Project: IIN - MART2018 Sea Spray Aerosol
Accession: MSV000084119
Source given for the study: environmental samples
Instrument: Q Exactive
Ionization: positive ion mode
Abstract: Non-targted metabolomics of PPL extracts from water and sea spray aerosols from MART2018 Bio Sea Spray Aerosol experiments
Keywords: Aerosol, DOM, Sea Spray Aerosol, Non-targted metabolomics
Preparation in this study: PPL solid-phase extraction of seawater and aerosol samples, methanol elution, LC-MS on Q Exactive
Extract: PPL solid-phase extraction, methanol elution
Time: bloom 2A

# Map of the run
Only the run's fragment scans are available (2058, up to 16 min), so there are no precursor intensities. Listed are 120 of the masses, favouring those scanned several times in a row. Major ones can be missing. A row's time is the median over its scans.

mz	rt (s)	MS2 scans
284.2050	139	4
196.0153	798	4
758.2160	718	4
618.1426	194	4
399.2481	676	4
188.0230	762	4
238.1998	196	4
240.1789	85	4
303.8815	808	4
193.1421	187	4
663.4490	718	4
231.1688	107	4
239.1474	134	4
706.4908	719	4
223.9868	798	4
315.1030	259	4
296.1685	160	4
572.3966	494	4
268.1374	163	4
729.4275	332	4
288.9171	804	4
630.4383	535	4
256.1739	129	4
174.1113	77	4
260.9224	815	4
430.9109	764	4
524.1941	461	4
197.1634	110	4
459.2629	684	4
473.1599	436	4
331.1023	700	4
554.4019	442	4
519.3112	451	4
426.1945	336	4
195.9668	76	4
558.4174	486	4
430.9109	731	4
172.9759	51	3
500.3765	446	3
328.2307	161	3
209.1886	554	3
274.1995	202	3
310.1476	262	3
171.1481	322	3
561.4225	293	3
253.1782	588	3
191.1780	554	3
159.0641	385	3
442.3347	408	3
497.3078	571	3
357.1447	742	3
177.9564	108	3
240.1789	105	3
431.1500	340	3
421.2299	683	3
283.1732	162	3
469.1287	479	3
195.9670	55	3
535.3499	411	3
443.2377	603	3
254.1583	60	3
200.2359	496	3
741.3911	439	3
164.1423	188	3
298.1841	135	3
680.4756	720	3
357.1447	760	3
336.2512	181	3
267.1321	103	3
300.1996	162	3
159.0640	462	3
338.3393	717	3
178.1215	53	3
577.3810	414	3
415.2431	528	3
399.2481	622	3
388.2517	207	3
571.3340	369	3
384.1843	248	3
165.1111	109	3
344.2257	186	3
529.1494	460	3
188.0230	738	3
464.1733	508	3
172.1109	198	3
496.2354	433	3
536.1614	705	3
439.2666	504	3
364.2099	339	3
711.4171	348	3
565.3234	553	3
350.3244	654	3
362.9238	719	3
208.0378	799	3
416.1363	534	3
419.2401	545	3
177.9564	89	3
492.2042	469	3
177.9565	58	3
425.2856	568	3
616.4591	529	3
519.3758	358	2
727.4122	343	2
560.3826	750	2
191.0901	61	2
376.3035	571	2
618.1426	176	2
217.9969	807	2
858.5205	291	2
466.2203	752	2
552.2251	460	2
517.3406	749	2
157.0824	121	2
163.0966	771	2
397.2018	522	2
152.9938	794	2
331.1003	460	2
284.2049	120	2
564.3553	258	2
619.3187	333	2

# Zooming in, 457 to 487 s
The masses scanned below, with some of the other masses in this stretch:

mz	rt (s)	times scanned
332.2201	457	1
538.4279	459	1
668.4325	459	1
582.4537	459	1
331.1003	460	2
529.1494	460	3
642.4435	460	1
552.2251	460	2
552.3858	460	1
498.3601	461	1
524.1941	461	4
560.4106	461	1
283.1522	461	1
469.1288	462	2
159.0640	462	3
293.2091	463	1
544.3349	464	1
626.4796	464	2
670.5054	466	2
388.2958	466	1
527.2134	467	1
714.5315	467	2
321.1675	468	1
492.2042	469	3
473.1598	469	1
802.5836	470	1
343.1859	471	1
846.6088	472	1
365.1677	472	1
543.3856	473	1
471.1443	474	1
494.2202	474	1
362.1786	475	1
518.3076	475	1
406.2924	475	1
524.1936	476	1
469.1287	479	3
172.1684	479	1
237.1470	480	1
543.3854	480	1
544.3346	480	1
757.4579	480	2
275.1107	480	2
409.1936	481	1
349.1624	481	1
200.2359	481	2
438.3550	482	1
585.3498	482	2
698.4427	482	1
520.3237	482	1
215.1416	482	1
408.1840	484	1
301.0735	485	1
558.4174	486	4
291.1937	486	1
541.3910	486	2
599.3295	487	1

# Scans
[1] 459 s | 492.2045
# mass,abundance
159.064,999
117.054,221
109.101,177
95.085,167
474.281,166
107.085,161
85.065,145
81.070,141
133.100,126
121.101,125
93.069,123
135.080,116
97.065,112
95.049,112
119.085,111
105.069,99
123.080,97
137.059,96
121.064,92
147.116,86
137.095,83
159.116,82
Tentative composition C21H34NO12+. (p = 0.80).
Peak formulas, by exact mass:
  81.070 C6H9+
  85.065 C5H9O+
  93.069 C7H9+
  95.049 C6H7O+
  95.085 C7H11+
  97.065 C6H9O+
  105.069 C8H9+
  107.085 C8H11+
  109.101 C8H13+
  117.054 C5H9O3+
  119.085 C9H11+
  121.064 C8H9O+
  121.101 C9H13+
  123.080 C8H11O+
  133.100 C10H13+
  135.080 C9H11O+
  137.059 C8H9O2+
  137.095 C9H13O+
  147.116 C11H15+
  159.064 C7H11O4+
  159.116 C12H15+

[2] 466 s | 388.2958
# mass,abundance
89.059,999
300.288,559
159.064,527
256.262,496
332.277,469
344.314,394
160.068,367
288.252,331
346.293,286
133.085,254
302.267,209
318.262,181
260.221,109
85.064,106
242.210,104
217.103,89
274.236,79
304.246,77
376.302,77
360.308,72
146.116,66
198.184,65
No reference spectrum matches. No formula scored well. Low-mass fragments fit 159.064 C7H11O4+, 133.085 C6H13O3+, 89.059 C4H9O2+, 85.064 C5H9O+.

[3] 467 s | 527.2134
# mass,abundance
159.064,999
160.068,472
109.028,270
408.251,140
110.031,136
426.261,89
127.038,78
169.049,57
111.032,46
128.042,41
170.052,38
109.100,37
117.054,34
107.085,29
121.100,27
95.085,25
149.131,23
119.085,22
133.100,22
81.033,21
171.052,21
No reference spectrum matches. No formula scored well. Low-mass fragments fit 169.049 C8H9O4+, 159.064 C7H11O4+, 127.038 C6H7O3+, 109.028 C6H5O2+.

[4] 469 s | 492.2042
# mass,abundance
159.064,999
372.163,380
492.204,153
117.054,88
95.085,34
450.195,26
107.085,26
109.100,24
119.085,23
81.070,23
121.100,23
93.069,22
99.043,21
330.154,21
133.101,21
Tentative composition C21H34NO12+. (p = 0.80).
Peak formulas, by exact mass:
  117.054 C5H9O3+
  159.064 C7H11O4+
  372.163 C17H26NO8+
  492.204 precursor

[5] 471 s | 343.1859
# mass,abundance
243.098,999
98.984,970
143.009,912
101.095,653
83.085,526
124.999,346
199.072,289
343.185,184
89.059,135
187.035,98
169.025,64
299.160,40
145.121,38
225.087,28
C14H32O7P+; most likely C14H31O7P as [M+H]+. No structure assigned. (p = 0.99). Class: Organic phosphoric acids and derivatives.
Peak formulas, by exact mass:
  83.085 C6H11+
  89.059 C4H9O2+
  98.984 H4O4P+
  101.095 C6H13O+
  124.999 C2H6O4P+
  143.009 C2H8O5P+
  169.025 C4H10O5P+
  187.035 C4H12O6P+
  199.072 C6H16O5P+
  243.098 C8H20O6P+
  343.185 precursor
Possible structures for C14H31O7P [M+H]+ (probability):
  bis(2-butoxyethyl) 2-hydroxyethyl phosphate, CCCCOCCOP(=O)(OCCO)OCCOCCCC 0.51
  CCCCOCCOCCOP(=O)(O)OCCOCCCC (in silico) 0.05
  something else 0.44

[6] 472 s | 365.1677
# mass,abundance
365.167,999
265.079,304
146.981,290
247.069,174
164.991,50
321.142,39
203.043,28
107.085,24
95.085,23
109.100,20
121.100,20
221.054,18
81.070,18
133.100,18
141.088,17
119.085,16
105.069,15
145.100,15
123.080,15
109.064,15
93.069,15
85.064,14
Elutes with scan 5, and the two masses fit one molecule, C14H31O7P, as [M+H]+ there and [M+Na]+ here. [M+Na]+ of C14H31O7P, probably bis(2-butoxyethyl) 2-hydroxyethyl phosphate, CCCCOCCOP(=O)(OCCO)OCCOCCCC. (p = 0.71). Class: Organic phosphoric acids and derivatives.
Peak formulas, by exact mass:
  81.070 C6H9+
  85.064 C5H9O+
  93.069 C7H9+
  95.085 C7H11+
  105.069 C8H9+
  107.085 C8H11+
  109.064 C7H9O+
  109.100 C8H13+
  119.085 C9H11+
  121.100 C9H13+
  123.080 C8H11O+
  133.100 C10H13+
  141.088 C6H14NaO2+
  145.100 C11H13+
  146.981 C2H5NaO4P+
  164.991 C2H7NaO5P+
  203.043 C6H13NaO4P+
  221.054 C6H15NaO5P+
  247.069 C8H17NaO5P+
  265.079 C8H19NaO6P+
  321.142 C12H27NaO6P+
  365.167 precursor
Possible structures for C14H31O7P [M+Na]+ (probability):
  bis(2-butoxyethyl) 2-hydroxyethyl phosphate, CCCCOCCOP(=O)(OCCO)OCCOCCCC 0.71
  something else 0.29

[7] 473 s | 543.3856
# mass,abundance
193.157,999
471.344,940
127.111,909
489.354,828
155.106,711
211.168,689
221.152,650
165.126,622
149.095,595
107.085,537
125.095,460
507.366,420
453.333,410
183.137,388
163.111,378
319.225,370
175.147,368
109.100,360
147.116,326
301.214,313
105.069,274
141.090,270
C30H55O8+; most likely C30H54O8 as [M+H]+. No structure assigned. (p = 0.93). Class: Prenol lipids.
Peak formulas, by exact mass:
  105.069 C8H9+
  107.085 C8H11+
  109.100 C8H13+
  125.095 C8H13O+
  127.111 C8H15O+
  141.090 C8H13O2+
  147.116 C11H15+
  149.095 C10H13O+
  155.106 C9H15O2+
  163.111 C11H15O+
  165.126 C11H17O+
  175.147 C13H19+
  183.137 C11H19O2+
  193.157 C13H21O+
  211.168 C13H23O2+
  221.152 C14H21O2+
  453.333 C30H45O3+
  471.344 C30H47O4+
  489.354 C30H49O5+
  507.366 C30H51O6+

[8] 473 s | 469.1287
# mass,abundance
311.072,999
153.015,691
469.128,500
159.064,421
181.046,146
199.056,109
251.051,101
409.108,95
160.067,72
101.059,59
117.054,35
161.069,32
C19H26NaO12+; most likely C19H26O12 as [M+Na]+. No structure assigned. (p = 0.98). Class: Carboxylic acids and derivatives.
Peak formulas, by exact mass:
  101.059 C5H9O2+
  153.015 C5H6NaO4+
  159.064 C7H11O4+
  181.046 C7H10NaO4+
  199.056 C7H12NaO5+
  251.051 C10H12NaO6+
  311.072 C12H16NaO8+
  409.108 C17H22NaO10+
  469.128 precursor

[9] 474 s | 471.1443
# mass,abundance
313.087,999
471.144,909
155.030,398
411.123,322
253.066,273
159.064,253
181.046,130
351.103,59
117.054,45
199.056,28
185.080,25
C19H28NaO12+; most likely C19H28O12 as [M+Na]+. No structure assigned. (p = 0.99). Class: Carboxylic acids and derivatives.
Peak formulas, by exact mass:
  117.054 C5H9O3+
  155.030 C5H8NaO4+
  159.064 C7H11O4+
  181.046 C7H10NaO4+
  253.066 C10H14NaO6+
  313.087 C12H18NaO8+
  351.103 C15H20NaO8+
  411.123 C17H24NaO10+
  471.144 precursor

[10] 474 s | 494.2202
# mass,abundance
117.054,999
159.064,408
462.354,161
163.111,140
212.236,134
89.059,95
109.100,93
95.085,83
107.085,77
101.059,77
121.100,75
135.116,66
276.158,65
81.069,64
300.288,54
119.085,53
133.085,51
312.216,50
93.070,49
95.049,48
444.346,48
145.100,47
Tentative composition C21H36NO12+. (p = 0.51).
Peak formulas, by exact mass:
  81.069 C6H9+
  89.059 C4H9O2+
  93.070 C7H9+
  95.049 C6H7O+
  95.085 C7H11+
  101.059 C5H9O2+
  107.085 C8H11+
  109.100 C8H13+
  117.054 C5H9O3+
  119.085 C9H11+
  121.100 C9H13+
  133.085 C6H13O3+
  135.116 C10H15+
  145.100 C11H13+
  159.064 C7H11O4+
  163.111 C11H15O+
  212.236 C14H30N+

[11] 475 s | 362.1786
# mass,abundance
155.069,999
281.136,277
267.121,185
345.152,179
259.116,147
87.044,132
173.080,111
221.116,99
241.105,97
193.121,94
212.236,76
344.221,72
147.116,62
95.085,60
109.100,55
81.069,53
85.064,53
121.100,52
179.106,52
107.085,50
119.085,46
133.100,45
Tentatively CC1CC(=O)OC(C)CC(=O)OC(C)CC(=O)OC(C)CC(=O)O1 or a related isomer (C16H24O8, [M+NH4]+). (p = 0.50).
Peak formulas, by exact mass:
  81.069 C6H9+
  85.064 C5H9O+
  87.044 C4H7O2+
  95.085 C7H11+
  107.085 C8H11+
  109.100 C8H13+
  119.085 C9H11+
  121.100 C9H13+
  133.100 C10H13+
  147.116 C11H15+
  155.069 C8H11O3+
  173.080 C8H13O4+
  179.106 C11H15O2+
  193.121 C12H17O2+
  221.116 C13H17O3+
  241.105 C12H17O5+
  259.116 C12H19O6+
  267.121 C14H19O5+
  281.136 C15H21O5+
  345.152 C16H25O8+
Possible structures for C16H24O8 [M+NH4]+ (probability):
  CC1CC(=O)OC(C)CC(=O)OC(C)CC(=O)OC(C)CC(=O)O1 0.28
  something else 0.72

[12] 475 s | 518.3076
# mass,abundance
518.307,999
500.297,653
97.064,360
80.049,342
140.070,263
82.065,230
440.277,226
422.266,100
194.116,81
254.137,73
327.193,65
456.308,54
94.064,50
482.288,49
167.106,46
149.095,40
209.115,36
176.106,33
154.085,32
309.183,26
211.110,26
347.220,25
Composition C29H44NO7+; not identified further. (p = 0.98).
Peak formulas, by exact mass:
  80.049 C5H6N+
  82.065 C5H8N+
  94.064 C6H8N+
  97.064 C6H9O+
  140.070 C7H10NO2+
  149.095 C10H13O+
  154.085 C8H12NO2+
  167.106 C10H15O2+
  176.106 C11H14NO+
  194.116 C11H16NO2+
  209.115 C12H17O3+
  254.137 C13H20NO4+
  309.183 C21H25O2+
  327.193 C21H27O3+
  422.266 C27H36NO3+
  440.277 C27H38NO4+
  456.308 C28H42NO4+
  482.288 C29H40NO5+
  500.297 C29H42NO6+
  518.307 precursor

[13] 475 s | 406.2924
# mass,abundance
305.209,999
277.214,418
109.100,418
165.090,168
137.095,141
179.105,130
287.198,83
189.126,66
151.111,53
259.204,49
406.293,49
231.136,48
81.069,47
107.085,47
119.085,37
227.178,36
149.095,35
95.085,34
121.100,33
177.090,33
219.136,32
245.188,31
Composition C24H40NO4+; not identified further. (p = 0.94).
Peak formulas, by exact mass:
  81.069 C6H9+
  107.085 C8H11+
  109.100 C8H13+
  137.095 C9H13O+
  151.111 C10H15O+
  165.090 C10H13O2+
  179.105 C11H15O2+
  189.126 C13H17O+
  231.136 C15H19O2+
  259.204 C18H27O+
  277.214 C18H29O2+
  287.198 C19H27O2+
  305.209 C19H29O3+
  406.293 precursor

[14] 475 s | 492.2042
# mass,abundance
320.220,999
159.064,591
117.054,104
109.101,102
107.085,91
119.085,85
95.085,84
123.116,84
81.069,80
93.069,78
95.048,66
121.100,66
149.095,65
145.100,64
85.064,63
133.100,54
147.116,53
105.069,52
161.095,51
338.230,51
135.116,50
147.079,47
Tentative composition C21H34NO12+. (p = 0.80).
Peak formulas, by exact mass:
  81.069 C6H9+
  85.064 C5H9O+
  93.069 C7H9+
  95.048 C6H7O+
  95.085 C7H11+
  105.069 C8H9+
  107.085 C8H11+
  109.101 C8H13+
  117.054 C5H9O3+
  119.085 C9H11+
  121.100 C9H13+
  123.116 C9H15+
  133.100 C10H13+
  135.116 C10H15+
  145.100 C11H13+
  147.079 C10H11O+
  147.116 C11H15+
  149.095 C10H13O+
  159.064 C7H11O4+
  161.095 C11H13O+

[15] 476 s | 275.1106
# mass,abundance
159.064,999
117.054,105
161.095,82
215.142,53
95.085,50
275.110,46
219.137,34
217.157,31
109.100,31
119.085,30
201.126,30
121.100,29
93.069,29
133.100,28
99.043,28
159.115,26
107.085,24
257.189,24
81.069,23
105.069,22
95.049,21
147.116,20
Tentative composition C12H19O7+. (p = 0.70).
Peak formulas, by exact mass:
  95.085 C7H11+
  117.054 C5H9O3+
  159.064 C7H11O4+
  161.095 C11H13O+
  275.110 precursor
Possible structures for C12H18O7 [M+H]+ (probability):
  2,3-diacetyloxypropyl 4-oxopentanoate, CC(=O)CCC(=O)OCC(COC(C)=O)OC(C)=O 0.25
  CC(=O)CCC(=O)OC(COC(C)=O)COC(C)=O (in silico) 0.09
  something else 0.66

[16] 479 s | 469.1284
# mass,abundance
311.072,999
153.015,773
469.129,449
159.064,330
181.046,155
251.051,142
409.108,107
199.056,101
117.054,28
C19H26NaO12+; most likely C19H26O12 as [M+Na]+. No structure assigned. (p = 0.99). Class: Carboxylic acids and derivatives.
Peak formulas, by exact mass:
  153.015 C5H6NaO4+
  159.064 C7H11O4+
  181.046 C7H10NaO4+
  199.056 C7H12NaO5+
  251.051 C10H12NaO6+
  311.072 C12H16NaO8+
  409.108 C17H22NaO10+
  469.129 precursor

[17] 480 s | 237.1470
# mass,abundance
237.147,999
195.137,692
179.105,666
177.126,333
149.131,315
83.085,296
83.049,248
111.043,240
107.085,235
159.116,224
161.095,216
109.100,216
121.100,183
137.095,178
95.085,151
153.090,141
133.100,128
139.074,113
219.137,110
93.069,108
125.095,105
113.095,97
C14H21O3+; most likely C14H20O3 as [M+H]+. No structure assigned. (p = 0.78).
Peak formulas, by exact mass:
  83.049 C5H7O+
  83.085 C6H11+
  93.069 C7H9+
  95.085 C7H11+
  107.085 C8H11+
  109.100 C8H13+
  111.043 C6H7O2+
  113.095 C7H13O+
  121.100 C9H13+
  125.095 C8H13O+
  133.100 C10H13+
  137.095 C9H13O+
  139.074 C8H11O2+
  149.131 C11H17+
  153.090 C9H13O2+
  159.116 C12H15+
  161.095 C11H13O+
  177.126 C12H17O+
  179.105 C11H15O2+
  195.137 C12H19O2+
  219.137 C14H19O2+
  237.147 precursor

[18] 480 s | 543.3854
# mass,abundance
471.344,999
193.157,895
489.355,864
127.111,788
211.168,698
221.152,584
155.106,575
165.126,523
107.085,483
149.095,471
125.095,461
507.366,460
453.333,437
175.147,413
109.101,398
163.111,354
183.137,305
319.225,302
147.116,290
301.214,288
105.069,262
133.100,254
C30H55O8+; most likely C30H54O8 as [M+H]+. No structure assigned. (p = 0.93). Class: Prenol lipids.
Peak formulas, by exact mass:
  105.069 C8H9+
  107.085 C8H11+
  109.101 C8H13+
  125.095 C8H13O+
  127.111 C8H15O+
  133.100 C10H13+
  147.116 C11H15+
  149.095 C10H13O+
  155.106 C9H15O2+
  163.111 C11H15O+
  165.126 C11H17O+
  175.147 C13H19+
  183.137 C11H19O2+
  193.157 C13H21O+
  211.168 C13H23O2+
  221.152 C14H21O2+
  453.333 C30H45O3+
  471.344 C30H47O4+
  489.355 C30H49O5+
  507.366 C30H51O6+

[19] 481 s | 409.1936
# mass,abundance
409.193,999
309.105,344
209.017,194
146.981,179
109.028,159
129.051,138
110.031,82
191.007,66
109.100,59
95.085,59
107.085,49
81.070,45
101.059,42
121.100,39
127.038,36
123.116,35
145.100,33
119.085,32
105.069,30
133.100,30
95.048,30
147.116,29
C16H35NaO8P+; most likely C16H35O8P as [M+Na]+. No structure assigned. (p = 0.95). Class: Organic phosphoric acids and derivatives.
Peak formulas, by exact mass:
  81.070 C6H9+
  95.048 C6H7O+
  95.085 C7H11+
  101.059 C5H9O2+
  105.069 C8H9+
  107.085 C8H11+
  109.028 C6H5O2+
  109.100 C8H13+
  119.085 C9H11+
  121.100 C9H13+
  123.116 C9H15+
  127.038 C6H7O3+
  129.051 C4H10NaO3+
  133.100 C10H13+
  145.100 C11H13+
  146.981 C2H5NaO4P+
  147.116 C11H15+
  191.007 C4H9NaO5P+
  209.017 C4H11NaO6P+
  309.105 C10H23NaO7P+
  409.193 precursor
Possible structures for C16H35O8P [M+Na]+ (probability):
  CCCCOCCOP(=O)(OCCOCCO)OCCOCCCC (in silico) 0.18
  something else 0.82

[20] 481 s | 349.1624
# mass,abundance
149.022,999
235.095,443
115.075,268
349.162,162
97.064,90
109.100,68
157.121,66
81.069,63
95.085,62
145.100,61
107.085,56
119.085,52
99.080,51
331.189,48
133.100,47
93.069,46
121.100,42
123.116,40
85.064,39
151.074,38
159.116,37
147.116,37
Composition C19H25O6+; not identified further. (p = 0.98).
Peak formulas, by exact mass:
  81.069 C6H9+
  93.069 C7H9+
  95.085 C7H11+
  97.064 C6H9O+
  99.080 C6H11O+
  107.085 C8H11+
  109.100 C8H13+
  115.075 C6H11O2+
  119.085 C9H11+
  121.100 C9H13+
  123.116 C9H15+
  133.100 C10H13+
  145.100 C11H13+
  149.022 C8H5O3+
  157.121 C9H17O2+
  235.095 C13H15O4+
  349.162 precursor

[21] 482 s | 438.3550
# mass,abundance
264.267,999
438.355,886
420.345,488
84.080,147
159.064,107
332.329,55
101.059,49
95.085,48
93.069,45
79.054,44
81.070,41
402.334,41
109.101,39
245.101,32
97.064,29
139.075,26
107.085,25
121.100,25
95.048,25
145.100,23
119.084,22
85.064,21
Composition C26H48NO4+; not identified further. (p = 0.99).
Peak formulas, by exact mass:
  79.054 C6H7+
  81.070 C6H9+
  84.080 C5H10N+
  93.069 C7H9+
  95.085 C7H11+
  101.059 C5H9O2+
  159.064 C7H11O4+
  264.267 C18H34N+
  332.329 C23H42N+
  402.334 C26H44NO2+
  420.345 C26H46NO3+
  438.355 precursor

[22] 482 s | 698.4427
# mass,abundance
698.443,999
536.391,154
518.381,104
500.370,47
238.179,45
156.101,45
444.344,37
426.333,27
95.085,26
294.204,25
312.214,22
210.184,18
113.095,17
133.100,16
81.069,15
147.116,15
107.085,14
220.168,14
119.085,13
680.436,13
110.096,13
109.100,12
Precursor ion composition C37H64NO11+; no structure assigned.
Peak formulas, by exact mass:
  81.069 C6H9+
  95.085 C7H11+
  107.085 C8H11+
  109.100 C8H13+
  110.096 C7H12N+
  113.095 C7H13O+
  119.085 C9H11+
  133.100 C10H13+
  147.116 C11H15+
  156.101 C8H14NO2+
  210.184 C13H24NO+
  220.168 C14H22NO+
  238.179 C14H24NO2+
  294.204 C17H28NO3+
  312.214 C17H30NO4+
  426.333 C28H44NO2+
  444.344 C28H46NO3+
  500.370 C31H50NO4+
  518.381 C31H52NO5+
  536.391 C31H54NO6+
  698.443 precursor

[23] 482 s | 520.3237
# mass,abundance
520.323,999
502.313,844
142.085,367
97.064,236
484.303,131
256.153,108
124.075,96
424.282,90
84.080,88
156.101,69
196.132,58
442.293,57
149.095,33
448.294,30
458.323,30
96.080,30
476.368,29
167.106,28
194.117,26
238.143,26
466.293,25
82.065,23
Composition C29H46NO7+; not identified further. (p = 0.93).
Peak formulas, by exact mass:
  84.080 C5H10N+
  97.064 C6H9O+
  124.075 C7H10NO+
  142.085 C7H12NO2+
  156.101 C8H14NO2+
  196.132 C11H18NO2+
  256.153 C13H22NO4+
  424.282 C27H38NO3+
  442.293 C27H40NO4+
  484.303 C29H42NO5+
  502.313 C29H44NO6+
  520.323 precursor

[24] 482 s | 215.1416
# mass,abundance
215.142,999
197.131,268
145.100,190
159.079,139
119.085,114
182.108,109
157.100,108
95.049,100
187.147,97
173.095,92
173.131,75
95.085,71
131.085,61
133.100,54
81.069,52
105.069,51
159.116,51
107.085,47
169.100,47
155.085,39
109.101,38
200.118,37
Composition C15H19O+; not identified further. (p = 1.00). Class: Prenol lipids. May be an in-source fragment.
Peak formulas, by exact mass:
  81.069 C6H9+
  95.049 C6H7O+
  95.085 C7H11+
  105.069 C8H9+
  107.085 C8H11+
  109.101 C8H13+
  119.085 C9H11+
  131.085 C10H11+
  133.100 C10H13+
  145.100 C11H13+
  155.085 C12H11+
  157.100 C12H13+
  159.079 C11H11O+
  159.116 C12H15+
  169.100 C13H13+
  173.095 C12H13O+
  173.131 C13H17+
  182.108 C14H14+•
  187.147 C14H19+
  197.131 C15H17+
  200.118 C14H16O+•
  215.142 precursor

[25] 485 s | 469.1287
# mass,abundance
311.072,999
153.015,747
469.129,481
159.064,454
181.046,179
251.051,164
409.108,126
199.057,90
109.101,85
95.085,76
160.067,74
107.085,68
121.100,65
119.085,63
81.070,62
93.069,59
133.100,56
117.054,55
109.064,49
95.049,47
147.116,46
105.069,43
C19H26NaO12+; most likely C19H26O12 as [M+Na]+. No structure assigned. (p = 0.97). Class: Carboxylic acids and derivatives.
Peak formulas, by exact mass:
  81.070 C6H9+
  93.069 C7H9+
  95.049 C6H7O+
  95.085 C7H11+
  105.069 C8H9+
  107.085 C8H11+
  109.064 C7H9O+
  109.101 C8H13+
  117.054 C5H9O3+
  119.085 C9H11+
  121.100 C9H13+
  133.100 C10H13+
  147.116 C11H15+
  153.015 C5H6NaO4+
  159.064 C7H11O4+
  181.046 C7H10NaO4+
  199.057 C7H12NaO5+
  251.051 C10H12NaO6+
  311.072 C12H16NaO8+
  409.108 C17H22NaO10+
  469.129 precursor

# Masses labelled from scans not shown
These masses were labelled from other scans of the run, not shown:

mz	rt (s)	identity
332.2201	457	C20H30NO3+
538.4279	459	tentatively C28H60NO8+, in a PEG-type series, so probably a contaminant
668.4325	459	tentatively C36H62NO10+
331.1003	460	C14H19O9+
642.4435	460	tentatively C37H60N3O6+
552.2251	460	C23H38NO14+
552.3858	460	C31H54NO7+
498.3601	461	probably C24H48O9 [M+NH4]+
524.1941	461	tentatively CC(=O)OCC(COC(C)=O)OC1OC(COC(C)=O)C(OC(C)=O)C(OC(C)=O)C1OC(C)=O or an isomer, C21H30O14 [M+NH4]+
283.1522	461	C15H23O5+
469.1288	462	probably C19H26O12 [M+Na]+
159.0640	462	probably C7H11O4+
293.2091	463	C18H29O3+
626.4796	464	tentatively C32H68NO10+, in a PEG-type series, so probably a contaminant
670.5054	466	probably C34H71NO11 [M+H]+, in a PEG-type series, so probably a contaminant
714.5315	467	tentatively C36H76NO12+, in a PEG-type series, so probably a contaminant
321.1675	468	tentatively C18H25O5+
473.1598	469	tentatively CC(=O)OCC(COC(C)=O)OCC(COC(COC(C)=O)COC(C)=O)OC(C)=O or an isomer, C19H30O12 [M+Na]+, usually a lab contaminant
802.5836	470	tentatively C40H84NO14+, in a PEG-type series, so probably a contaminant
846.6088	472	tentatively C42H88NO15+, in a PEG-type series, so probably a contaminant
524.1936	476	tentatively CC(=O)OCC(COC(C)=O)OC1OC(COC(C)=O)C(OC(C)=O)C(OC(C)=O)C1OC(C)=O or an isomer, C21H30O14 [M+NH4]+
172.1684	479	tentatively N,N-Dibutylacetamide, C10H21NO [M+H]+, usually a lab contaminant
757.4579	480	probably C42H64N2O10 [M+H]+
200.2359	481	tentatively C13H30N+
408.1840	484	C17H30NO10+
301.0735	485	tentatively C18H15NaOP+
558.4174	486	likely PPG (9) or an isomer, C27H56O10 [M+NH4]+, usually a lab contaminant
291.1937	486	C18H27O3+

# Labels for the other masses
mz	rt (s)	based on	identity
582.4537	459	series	probably a PEG-type polymer or detergent, in a series with steps of C2H4O
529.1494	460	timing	probably [M+Na]+ of the molecule that gives 524.1941 (C21H30O14)
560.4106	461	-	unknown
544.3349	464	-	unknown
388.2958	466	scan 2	unknown
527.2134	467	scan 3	unknown
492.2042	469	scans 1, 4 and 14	tentatively C21H34NO12+
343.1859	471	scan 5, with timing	probably [M+H]+ of the molecule that gives 365.1677 (likely bis(2-butoxyethyl) 2-hydroxyethyl phosphate), usually a lab contaminant
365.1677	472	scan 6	likely bis(2-butoxyethyl) 2-hydroxyethyl phosphate, C14H31O7P [M+Na]+, usually a lab contaminant
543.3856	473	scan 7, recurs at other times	probably C30H54O8 [M+H]+ (perhaps background, or a peak's tail)
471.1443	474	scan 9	probably C19H28O12 [M+Na]+
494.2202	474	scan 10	tentatively C21H36NO12+
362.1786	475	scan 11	tentatively CC1CC(=O)OC(C)CC(=O)OC(C)CC(=O)OC(C)CC(=O)O1 or an isomer, C16H24O8 [M+NH4]+
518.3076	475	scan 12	C29H44NO7+
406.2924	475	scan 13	C24H40NO4+
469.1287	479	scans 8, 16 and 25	probably C19H26O12 [M+Na]+
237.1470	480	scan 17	probably C14H20O3 [M+H]+
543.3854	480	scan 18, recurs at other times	probably C30H54O8 [M+H]+ (perhaps background, or a peak's tail)
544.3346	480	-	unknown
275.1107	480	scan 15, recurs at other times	tentatively C12H19O7+ (perhaps background, or a peak's tail)
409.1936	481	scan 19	probably C16H35O8P [M+Na]+
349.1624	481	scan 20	C19H25O6+
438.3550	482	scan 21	C26H48NO4+
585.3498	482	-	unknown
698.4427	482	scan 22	C37H64NO11+
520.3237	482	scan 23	C29H46NO7+
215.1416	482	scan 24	C15H19O+
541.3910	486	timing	probably [M+H]+ of the molecule that gives 558.4174 (likely PPG (9) or an isomer), usually a lab contaminant
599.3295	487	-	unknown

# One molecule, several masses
- At 461 s, 2 masses probably come from one molecule, tentatively CC(=O)OCC(COC(C)=O)OC1OC(COC(C)=O)C(OC(C)=O)C(OC(C)=O)C1OC(C)=O or an isomer (C21H30O14): 524.1941 [M+NH4]+ and 529.1494 [M+Na]+.
- At 472 s, 2 masses probably come from one molecule, likely bis(2-butoxyethyl) 2-hydroxyethyl phosphate (C14H31O7P), usually a lab contaminant: 365.1677 [M+Na]+ and 343.1859 [M+H]+.
- At 486 s, 2 masses probably come from one molecule, likely PPG (9) or an isomer (C27H56O10), usually a lab contaminant: 558.4174 [M+NH4]+ and 541.3910 [M+H]+.